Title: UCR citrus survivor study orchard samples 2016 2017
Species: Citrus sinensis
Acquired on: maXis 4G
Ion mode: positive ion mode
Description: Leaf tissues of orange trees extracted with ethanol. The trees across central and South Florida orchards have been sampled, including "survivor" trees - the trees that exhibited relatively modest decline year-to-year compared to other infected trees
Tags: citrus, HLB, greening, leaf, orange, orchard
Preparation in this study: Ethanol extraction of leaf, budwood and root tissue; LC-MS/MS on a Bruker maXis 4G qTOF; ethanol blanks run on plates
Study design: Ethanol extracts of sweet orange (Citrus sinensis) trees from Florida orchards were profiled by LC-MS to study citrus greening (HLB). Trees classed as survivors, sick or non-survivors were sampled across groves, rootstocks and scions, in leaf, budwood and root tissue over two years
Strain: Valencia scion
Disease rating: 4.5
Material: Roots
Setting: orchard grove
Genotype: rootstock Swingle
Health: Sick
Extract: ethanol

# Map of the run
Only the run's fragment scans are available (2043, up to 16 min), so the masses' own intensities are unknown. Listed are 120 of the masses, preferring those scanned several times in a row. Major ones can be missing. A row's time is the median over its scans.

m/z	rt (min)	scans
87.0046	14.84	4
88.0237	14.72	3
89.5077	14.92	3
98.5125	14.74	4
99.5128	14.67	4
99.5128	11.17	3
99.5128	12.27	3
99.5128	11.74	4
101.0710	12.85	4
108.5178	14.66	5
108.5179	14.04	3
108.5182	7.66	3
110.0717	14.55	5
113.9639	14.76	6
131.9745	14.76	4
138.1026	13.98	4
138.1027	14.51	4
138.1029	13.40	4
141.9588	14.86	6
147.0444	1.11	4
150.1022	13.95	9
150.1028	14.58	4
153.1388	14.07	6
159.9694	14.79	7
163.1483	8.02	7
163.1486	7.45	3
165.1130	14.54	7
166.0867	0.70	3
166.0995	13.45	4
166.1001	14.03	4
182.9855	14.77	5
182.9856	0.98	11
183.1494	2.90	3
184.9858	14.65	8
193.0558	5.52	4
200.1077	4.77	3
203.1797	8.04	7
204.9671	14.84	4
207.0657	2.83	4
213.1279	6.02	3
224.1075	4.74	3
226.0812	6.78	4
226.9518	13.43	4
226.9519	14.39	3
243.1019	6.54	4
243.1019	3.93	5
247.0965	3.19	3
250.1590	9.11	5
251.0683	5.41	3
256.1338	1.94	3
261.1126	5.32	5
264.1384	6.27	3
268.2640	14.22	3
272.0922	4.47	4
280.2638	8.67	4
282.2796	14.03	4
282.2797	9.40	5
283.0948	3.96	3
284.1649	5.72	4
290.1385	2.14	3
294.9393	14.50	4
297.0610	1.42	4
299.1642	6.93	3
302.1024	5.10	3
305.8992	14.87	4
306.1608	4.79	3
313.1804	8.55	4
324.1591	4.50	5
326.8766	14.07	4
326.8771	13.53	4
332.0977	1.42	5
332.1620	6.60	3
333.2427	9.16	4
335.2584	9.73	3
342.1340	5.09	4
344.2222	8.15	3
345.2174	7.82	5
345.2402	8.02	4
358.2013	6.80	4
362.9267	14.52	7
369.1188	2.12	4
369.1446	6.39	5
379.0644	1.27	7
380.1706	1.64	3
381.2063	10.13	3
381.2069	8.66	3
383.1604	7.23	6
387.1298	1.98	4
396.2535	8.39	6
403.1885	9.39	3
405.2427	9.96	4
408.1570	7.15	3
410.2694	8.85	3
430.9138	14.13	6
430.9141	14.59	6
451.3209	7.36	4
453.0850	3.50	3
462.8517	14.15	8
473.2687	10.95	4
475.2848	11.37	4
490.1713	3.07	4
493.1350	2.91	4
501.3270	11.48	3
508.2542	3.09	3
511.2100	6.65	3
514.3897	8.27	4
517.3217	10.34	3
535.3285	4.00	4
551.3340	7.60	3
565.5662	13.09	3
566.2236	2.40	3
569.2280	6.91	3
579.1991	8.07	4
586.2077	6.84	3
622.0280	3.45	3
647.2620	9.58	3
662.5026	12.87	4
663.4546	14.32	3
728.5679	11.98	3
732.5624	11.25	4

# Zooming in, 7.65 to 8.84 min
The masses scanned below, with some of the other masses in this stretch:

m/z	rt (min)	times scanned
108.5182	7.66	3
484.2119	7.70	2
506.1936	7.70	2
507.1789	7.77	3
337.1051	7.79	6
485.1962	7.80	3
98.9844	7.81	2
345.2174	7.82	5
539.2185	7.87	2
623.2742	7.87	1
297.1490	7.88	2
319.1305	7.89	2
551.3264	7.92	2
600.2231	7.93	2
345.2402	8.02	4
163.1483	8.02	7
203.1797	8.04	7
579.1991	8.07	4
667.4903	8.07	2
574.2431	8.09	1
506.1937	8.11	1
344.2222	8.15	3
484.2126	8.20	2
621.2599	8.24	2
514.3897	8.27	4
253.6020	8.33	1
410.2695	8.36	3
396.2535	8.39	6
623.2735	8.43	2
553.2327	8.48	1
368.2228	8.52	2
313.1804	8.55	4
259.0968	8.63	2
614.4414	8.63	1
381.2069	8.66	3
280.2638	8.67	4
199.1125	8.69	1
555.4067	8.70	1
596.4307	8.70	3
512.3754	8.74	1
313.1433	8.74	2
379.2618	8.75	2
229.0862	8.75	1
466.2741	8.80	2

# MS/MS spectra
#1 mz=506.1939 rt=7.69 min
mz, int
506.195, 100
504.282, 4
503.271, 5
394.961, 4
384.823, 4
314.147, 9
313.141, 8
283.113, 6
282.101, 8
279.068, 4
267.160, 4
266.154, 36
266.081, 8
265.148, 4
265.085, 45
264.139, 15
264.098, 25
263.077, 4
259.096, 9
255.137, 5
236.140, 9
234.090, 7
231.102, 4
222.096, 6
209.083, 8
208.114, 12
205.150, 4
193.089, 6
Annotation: Best ion formula, uncertain: C30H29NNaO5+. Another ion of the same compound would help confirm this. Estimated probability 0.82.
Fragment ions:
- 208.114: C15H14N+
- 231.102: C14H15O3+
- 236.140: C15H19NNa+
- 259.096: C15H15O4+
- 264.098: C15H15NNaO2+
- 264.139: C18H18NO+
- 266.081: C16H12NO3+
- 283.113: C21H15O+
- 506.195: C30H29NNaO5+ (precursor)

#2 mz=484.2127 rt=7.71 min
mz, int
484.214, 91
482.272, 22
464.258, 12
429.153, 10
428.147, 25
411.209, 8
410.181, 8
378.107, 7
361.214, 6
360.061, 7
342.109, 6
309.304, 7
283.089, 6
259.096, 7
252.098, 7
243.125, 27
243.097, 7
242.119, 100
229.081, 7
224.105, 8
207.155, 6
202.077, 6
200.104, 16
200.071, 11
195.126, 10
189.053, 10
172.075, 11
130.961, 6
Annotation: Best ion formula, uncertain: C30H30NO5+. A better scan would help confirm this. Estimated probability 0.83.
Fragment ions:
- 172.075: C11H10NO+
- 189.053: C11H9O3+
- 200.071: C12H10NO2+
- 224.105: C15H14NO+
- 242.119: C15H16NO2+
- 259.096: C15H15O4+
- 342.109: C22H16NO3+
- 428.147: C26H22NO5+
- 484.214: C30H30NO5+ (precursor)

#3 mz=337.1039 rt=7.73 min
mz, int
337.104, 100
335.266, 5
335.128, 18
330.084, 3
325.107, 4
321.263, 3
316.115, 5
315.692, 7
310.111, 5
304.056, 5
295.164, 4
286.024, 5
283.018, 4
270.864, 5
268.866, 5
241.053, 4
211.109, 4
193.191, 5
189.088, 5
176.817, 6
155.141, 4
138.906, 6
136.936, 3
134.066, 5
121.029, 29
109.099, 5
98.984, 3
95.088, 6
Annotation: Best ion formula, uncertain: C18H18NaO5+.

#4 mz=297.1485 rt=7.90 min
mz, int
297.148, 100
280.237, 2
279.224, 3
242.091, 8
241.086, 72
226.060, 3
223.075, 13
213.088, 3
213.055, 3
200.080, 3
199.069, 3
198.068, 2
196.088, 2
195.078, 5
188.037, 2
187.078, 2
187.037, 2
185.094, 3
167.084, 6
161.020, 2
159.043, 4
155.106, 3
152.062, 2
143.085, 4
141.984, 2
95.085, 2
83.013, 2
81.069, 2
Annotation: Ion formula C19H21O3+; adduct and structure open. Estimated probability 1.00.
Fragment ions:
- 143.085: C11H11+
- 155.106: C9H15O2+
- 159.043: C10H7O2+
- 167.084: C13H11+
- 213.055: C13H9O3+
- 223.075: C15H11O2+
- 241.086: C15H13O3+
- 297.148: C19H21O3+ (precursor)

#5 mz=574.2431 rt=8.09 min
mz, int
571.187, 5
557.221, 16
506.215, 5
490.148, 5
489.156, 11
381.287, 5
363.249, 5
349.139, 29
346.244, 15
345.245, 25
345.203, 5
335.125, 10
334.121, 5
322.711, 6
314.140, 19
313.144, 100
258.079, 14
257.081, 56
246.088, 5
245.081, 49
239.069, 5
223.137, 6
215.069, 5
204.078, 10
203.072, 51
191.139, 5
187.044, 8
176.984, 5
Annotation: Best ion formula, uncertain: C33H36NO8+. Another ion of the same compound would help confirm this. Estimated probability 0.85.
Fragment ions:
- 187.044: C4H11O8+
- 203.072: C12H11O3+
- 215.069: C13H11O3+
- 239.069: C15H11O3+
- 245.081: C14H13O4+
- 257.081: C15H13O4+
- 313.144: C19H21O4+
- 314.140: C18H20NO4+
- 334.121: C24H16NO+
- 335.125: C21H19O4+
- 345.203: C21H29O4+
- 489.156: C28H25O8+
- 490.148: C27H24NO8+
- 506.215: C29H32NO7+

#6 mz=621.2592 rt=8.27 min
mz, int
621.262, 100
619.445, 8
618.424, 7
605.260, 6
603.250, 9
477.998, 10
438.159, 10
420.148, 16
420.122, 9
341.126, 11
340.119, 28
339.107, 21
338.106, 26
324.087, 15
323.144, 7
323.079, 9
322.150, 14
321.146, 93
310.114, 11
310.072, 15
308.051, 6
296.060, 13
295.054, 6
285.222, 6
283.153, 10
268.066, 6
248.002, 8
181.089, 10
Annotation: Ranked ion formulas (unconfirmed): C37H37N2O7+, score 0.13.

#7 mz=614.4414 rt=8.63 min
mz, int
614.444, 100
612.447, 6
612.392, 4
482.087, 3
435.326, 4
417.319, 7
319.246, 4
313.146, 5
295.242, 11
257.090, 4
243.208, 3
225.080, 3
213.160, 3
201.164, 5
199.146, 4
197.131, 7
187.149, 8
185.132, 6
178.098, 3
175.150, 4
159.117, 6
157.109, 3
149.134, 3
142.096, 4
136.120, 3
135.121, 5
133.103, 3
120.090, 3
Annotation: Best ion formula, uncertain: C37H60NO6+. Estimated probability 0.54.
Fragment ions:
- 149.134: C11H17+
- 159.117: C12H15+
- 185.132: C14H17+
- 187.149: C14H19+
- 197.131: C15H17+
- 199.146: C15H19+
- 201.164: C15H21+
- 295.242: C22H31+
- 319.246: C17H35O5+
- 417.319: C23H45O6+
- 435.326: C30H43O2+
- 614.444: C37H60NO6+ (precursor)

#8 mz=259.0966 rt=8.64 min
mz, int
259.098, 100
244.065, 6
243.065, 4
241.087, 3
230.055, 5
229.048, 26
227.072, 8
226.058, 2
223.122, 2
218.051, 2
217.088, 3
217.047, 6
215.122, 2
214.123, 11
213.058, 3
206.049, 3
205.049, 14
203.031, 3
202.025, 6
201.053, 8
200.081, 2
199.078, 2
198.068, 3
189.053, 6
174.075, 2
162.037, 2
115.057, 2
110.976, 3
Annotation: Ion C15H15O4+, likely [M+H]+ of C15H14O4; structure open. Estimated probability 0.90.
Fragment ions:
- 189.053: C11H9O3+
- 201.053: C12H9O3+
- 205.049: C11H9O4+
- 227.072: C14H11O3+
- 229.048: C13H9O4+
- 241.087: C15H13O3+
- 243.065: C14H11O4+
- 259.098: C15H15O4+ (precursor)

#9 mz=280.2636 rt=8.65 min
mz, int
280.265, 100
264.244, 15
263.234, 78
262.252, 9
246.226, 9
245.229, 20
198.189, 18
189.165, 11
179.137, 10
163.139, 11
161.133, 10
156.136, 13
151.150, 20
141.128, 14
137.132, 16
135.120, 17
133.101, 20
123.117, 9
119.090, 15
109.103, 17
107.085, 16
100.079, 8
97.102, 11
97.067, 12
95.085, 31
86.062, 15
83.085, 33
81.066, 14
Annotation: Tentatively the lipid FA 18:2 amide (C18H33NO, [M+H]+). Estimated probability 0.56.
Fragment ions:
- 83.085: C6H11+
- 95.085: C7H11+
- 97.102: C7H13+
- 107.085: C8H11+
- 123.117: C9H15+
- 133.101: C10H13+
- 137.132: C10H17+
- 141.128: C9H17O+
- 262.252: C18H32N+
- 263.234: C18H31O+
- 280.265: C18H34NO+ (precursor)

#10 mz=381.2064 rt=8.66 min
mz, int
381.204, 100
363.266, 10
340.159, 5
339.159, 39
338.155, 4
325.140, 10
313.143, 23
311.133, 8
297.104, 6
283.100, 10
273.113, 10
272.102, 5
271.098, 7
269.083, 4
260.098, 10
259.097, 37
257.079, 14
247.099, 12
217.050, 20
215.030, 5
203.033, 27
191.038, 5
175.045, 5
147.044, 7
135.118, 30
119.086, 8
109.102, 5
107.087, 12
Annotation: Ion C24H29O4+, likely [M+H]+ of C24H28O4; structure open. Estimated probability 0.73.
Fragment ions:
- 109.102: C8H13+
- 119.086: C9H11+
- 135.118: C10H15+
- 147.044: C9H7O2+
- 203.033: C11H7O4+
- 217.050: C12H9O4+
- 257.079: C15H13O4+
- 259.097: C15H15O4+
- 269.083: C16H13O4+
- 271.098: C16H15O4+
- 273.113: C16H17O4+
- 313.143: C19H21O4+
- 339.159: C21H23O4+
- 381.204: C24H29O4+ (precursor)
Candidates for C24H28O4 [M+H]+, with the chance of each:
- 8% Kinocoumarin, C=CC(C)(C)C1=Cc2c(c(C(C)(C)C=C)c3oc(=O)ccc3c2O)OC1(C)C
- 6% Clausarin, C=CC(C)(C)c1cc2c(O)c3c(c(C(C)(C)C=C)c2oc1=O)OC(C)(C)C=C3
- 86% other

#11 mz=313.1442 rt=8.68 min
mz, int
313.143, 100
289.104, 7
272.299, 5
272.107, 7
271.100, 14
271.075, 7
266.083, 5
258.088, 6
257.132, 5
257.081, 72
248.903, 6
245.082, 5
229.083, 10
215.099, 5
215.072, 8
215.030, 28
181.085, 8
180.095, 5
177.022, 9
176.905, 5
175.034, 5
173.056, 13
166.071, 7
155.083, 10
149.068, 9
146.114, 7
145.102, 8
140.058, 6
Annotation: Ion C19H21O4+, likely [M+H]+ of C19H20O4; structure open.

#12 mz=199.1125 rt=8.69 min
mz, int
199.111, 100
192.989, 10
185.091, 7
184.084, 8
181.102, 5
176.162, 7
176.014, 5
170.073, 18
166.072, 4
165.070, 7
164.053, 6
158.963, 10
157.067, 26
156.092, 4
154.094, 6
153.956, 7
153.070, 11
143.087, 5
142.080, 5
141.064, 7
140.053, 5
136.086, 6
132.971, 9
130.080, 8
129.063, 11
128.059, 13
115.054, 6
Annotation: Ion formula C14H15O+; adduct and structure open. A better scan would help confirm this.

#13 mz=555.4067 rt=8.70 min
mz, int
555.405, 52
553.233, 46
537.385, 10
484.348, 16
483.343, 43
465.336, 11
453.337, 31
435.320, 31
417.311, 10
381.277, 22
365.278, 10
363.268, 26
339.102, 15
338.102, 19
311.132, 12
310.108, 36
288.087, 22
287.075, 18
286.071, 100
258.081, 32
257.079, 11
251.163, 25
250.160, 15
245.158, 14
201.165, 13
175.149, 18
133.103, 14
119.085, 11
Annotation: Best ion formula, uncertain: C35H55O5+. A better scan would help confirm this.

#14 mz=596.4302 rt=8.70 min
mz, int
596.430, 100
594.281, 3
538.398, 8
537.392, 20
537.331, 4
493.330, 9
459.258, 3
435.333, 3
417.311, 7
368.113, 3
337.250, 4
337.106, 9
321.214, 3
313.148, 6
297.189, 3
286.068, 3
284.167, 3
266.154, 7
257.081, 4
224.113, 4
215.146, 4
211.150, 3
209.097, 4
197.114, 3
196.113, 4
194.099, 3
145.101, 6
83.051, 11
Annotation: Best ion formula, uncertain: C37H58NO5+. Another ion of the same compound would help confirm this. Estimated probability 0.51.
Fragment ions:
- 145.101: C11H13+
- 196.113: C14H14N+
- 209.097: C15H13O+
- 257.081: C15H13O4+
- 266.154: C18H20NO+
- 286.068: C15H12NO5+
- 337.250: C24H33O+
- 417.311: C30H41O+
- 493.330: C32H45O4+
- 537.392: C35H53O4+
- 596.430: C37H58NO5+ (precursor)

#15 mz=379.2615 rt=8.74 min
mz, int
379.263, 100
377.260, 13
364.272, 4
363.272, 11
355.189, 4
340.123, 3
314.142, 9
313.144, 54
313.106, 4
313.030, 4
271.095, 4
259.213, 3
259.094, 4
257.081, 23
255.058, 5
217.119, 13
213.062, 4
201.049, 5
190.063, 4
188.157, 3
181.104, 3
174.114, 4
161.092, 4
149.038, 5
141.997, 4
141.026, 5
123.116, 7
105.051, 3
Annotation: Ion formula C24H36NaO2+; adduct and structure open. Another ion of the same compound would help confirm this.

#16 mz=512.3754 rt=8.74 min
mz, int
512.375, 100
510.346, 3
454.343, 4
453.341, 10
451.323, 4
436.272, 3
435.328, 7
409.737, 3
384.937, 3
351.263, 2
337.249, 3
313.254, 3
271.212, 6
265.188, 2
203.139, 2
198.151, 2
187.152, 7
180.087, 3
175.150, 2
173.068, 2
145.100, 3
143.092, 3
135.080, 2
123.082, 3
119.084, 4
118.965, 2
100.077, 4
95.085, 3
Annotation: Fragments with one fitting formula: 123.082 C8H11O+, 100.077 C5H10NO+.

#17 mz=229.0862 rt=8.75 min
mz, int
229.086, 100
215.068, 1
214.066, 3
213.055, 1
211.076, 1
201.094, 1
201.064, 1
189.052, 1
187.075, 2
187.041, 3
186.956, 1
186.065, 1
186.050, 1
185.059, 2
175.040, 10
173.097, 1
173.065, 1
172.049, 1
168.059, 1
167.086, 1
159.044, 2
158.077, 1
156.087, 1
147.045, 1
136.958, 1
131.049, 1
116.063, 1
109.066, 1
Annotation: Ion formula C14H13O3+; adduct and structure open. A better scan would help confirm this.

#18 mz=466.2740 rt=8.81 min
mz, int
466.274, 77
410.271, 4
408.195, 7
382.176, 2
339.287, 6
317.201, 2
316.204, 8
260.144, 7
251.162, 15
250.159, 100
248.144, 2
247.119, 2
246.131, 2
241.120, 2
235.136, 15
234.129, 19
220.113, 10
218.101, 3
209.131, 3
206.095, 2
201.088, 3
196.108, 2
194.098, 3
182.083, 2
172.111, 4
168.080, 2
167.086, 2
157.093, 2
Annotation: Ranked ion formulas (unconfirmed): C24H40N3O4S+, score 0.14.

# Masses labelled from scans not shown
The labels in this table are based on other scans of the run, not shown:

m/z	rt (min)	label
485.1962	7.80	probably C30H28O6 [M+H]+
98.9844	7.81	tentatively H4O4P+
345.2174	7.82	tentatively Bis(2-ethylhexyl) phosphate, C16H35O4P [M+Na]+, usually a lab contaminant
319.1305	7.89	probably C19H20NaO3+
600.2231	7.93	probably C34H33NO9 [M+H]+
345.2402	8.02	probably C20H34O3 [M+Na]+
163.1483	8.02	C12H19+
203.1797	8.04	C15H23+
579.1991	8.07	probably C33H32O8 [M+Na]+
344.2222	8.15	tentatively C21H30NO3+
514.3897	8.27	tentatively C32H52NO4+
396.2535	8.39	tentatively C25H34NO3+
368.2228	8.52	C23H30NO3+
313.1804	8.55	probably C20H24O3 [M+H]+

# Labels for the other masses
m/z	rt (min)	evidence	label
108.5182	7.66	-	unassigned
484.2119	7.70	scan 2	tentatively C30H30NO5+
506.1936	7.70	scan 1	tentatively C30H29NNaO5+
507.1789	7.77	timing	probably [M+Na]+ of the molecule that gives 485.1962 (C30H28O6)
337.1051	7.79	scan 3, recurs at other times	tentatively C18H18NaO5+ (perhaps background, or a peak's tail)
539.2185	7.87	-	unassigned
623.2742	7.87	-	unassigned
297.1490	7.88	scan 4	C19H21O3+
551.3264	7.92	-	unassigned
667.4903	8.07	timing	probably [2M+Na]+ of the molecule that gives 345.2402 (C20H34O3)
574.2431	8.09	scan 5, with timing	probably [M+NH4]+ of the molecule that gives 579.1991 (C33H32O8)
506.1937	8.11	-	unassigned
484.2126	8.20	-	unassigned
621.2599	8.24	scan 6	unassigned
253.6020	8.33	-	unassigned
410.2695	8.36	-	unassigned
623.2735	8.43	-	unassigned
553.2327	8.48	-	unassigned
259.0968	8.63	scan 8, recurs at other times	probably C15H14O4 [M+H]+ (perhaps background, or a peak's tail)
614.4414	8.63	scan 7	tentatively C37H60NO6+
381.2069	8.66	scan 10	probably C24H28O4 [M+H]+
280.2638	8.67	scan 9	tentatively FA 18:2 amide, C18H33NO [M+H]+
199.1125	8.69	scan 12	probably C14H15O+
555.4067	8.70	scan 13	tentatively C35H55O5+
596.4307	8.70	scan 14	tentatively C37H58NO5+
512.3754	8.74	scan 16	unassigned
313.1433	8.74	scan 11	probably C19H20O4 [M+H]+
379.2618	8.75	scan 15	probably C24H36NaO2+
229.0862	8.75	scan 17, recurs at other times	probably C14H13O3+ (perhaps background, or a peak's tail)
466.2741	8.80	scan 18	unassigned

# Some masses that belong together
- At 7.80 min, 2 masses probably come from one molecule, C30H28O6: 485.1962 [M+H]+ and 507.1789 [M+Na]+.
- At 8.02 min, 2 masses probably come from one molecule, C20H34O3: 345.2402 [M+Na]+ and 667.4903 [2M+Na]+.
- At 8.07 min, 2 masses probably come from one molecule, C33H32O8: 579.1991 [M+Na]+ and 574.2431 [M+NH4]+.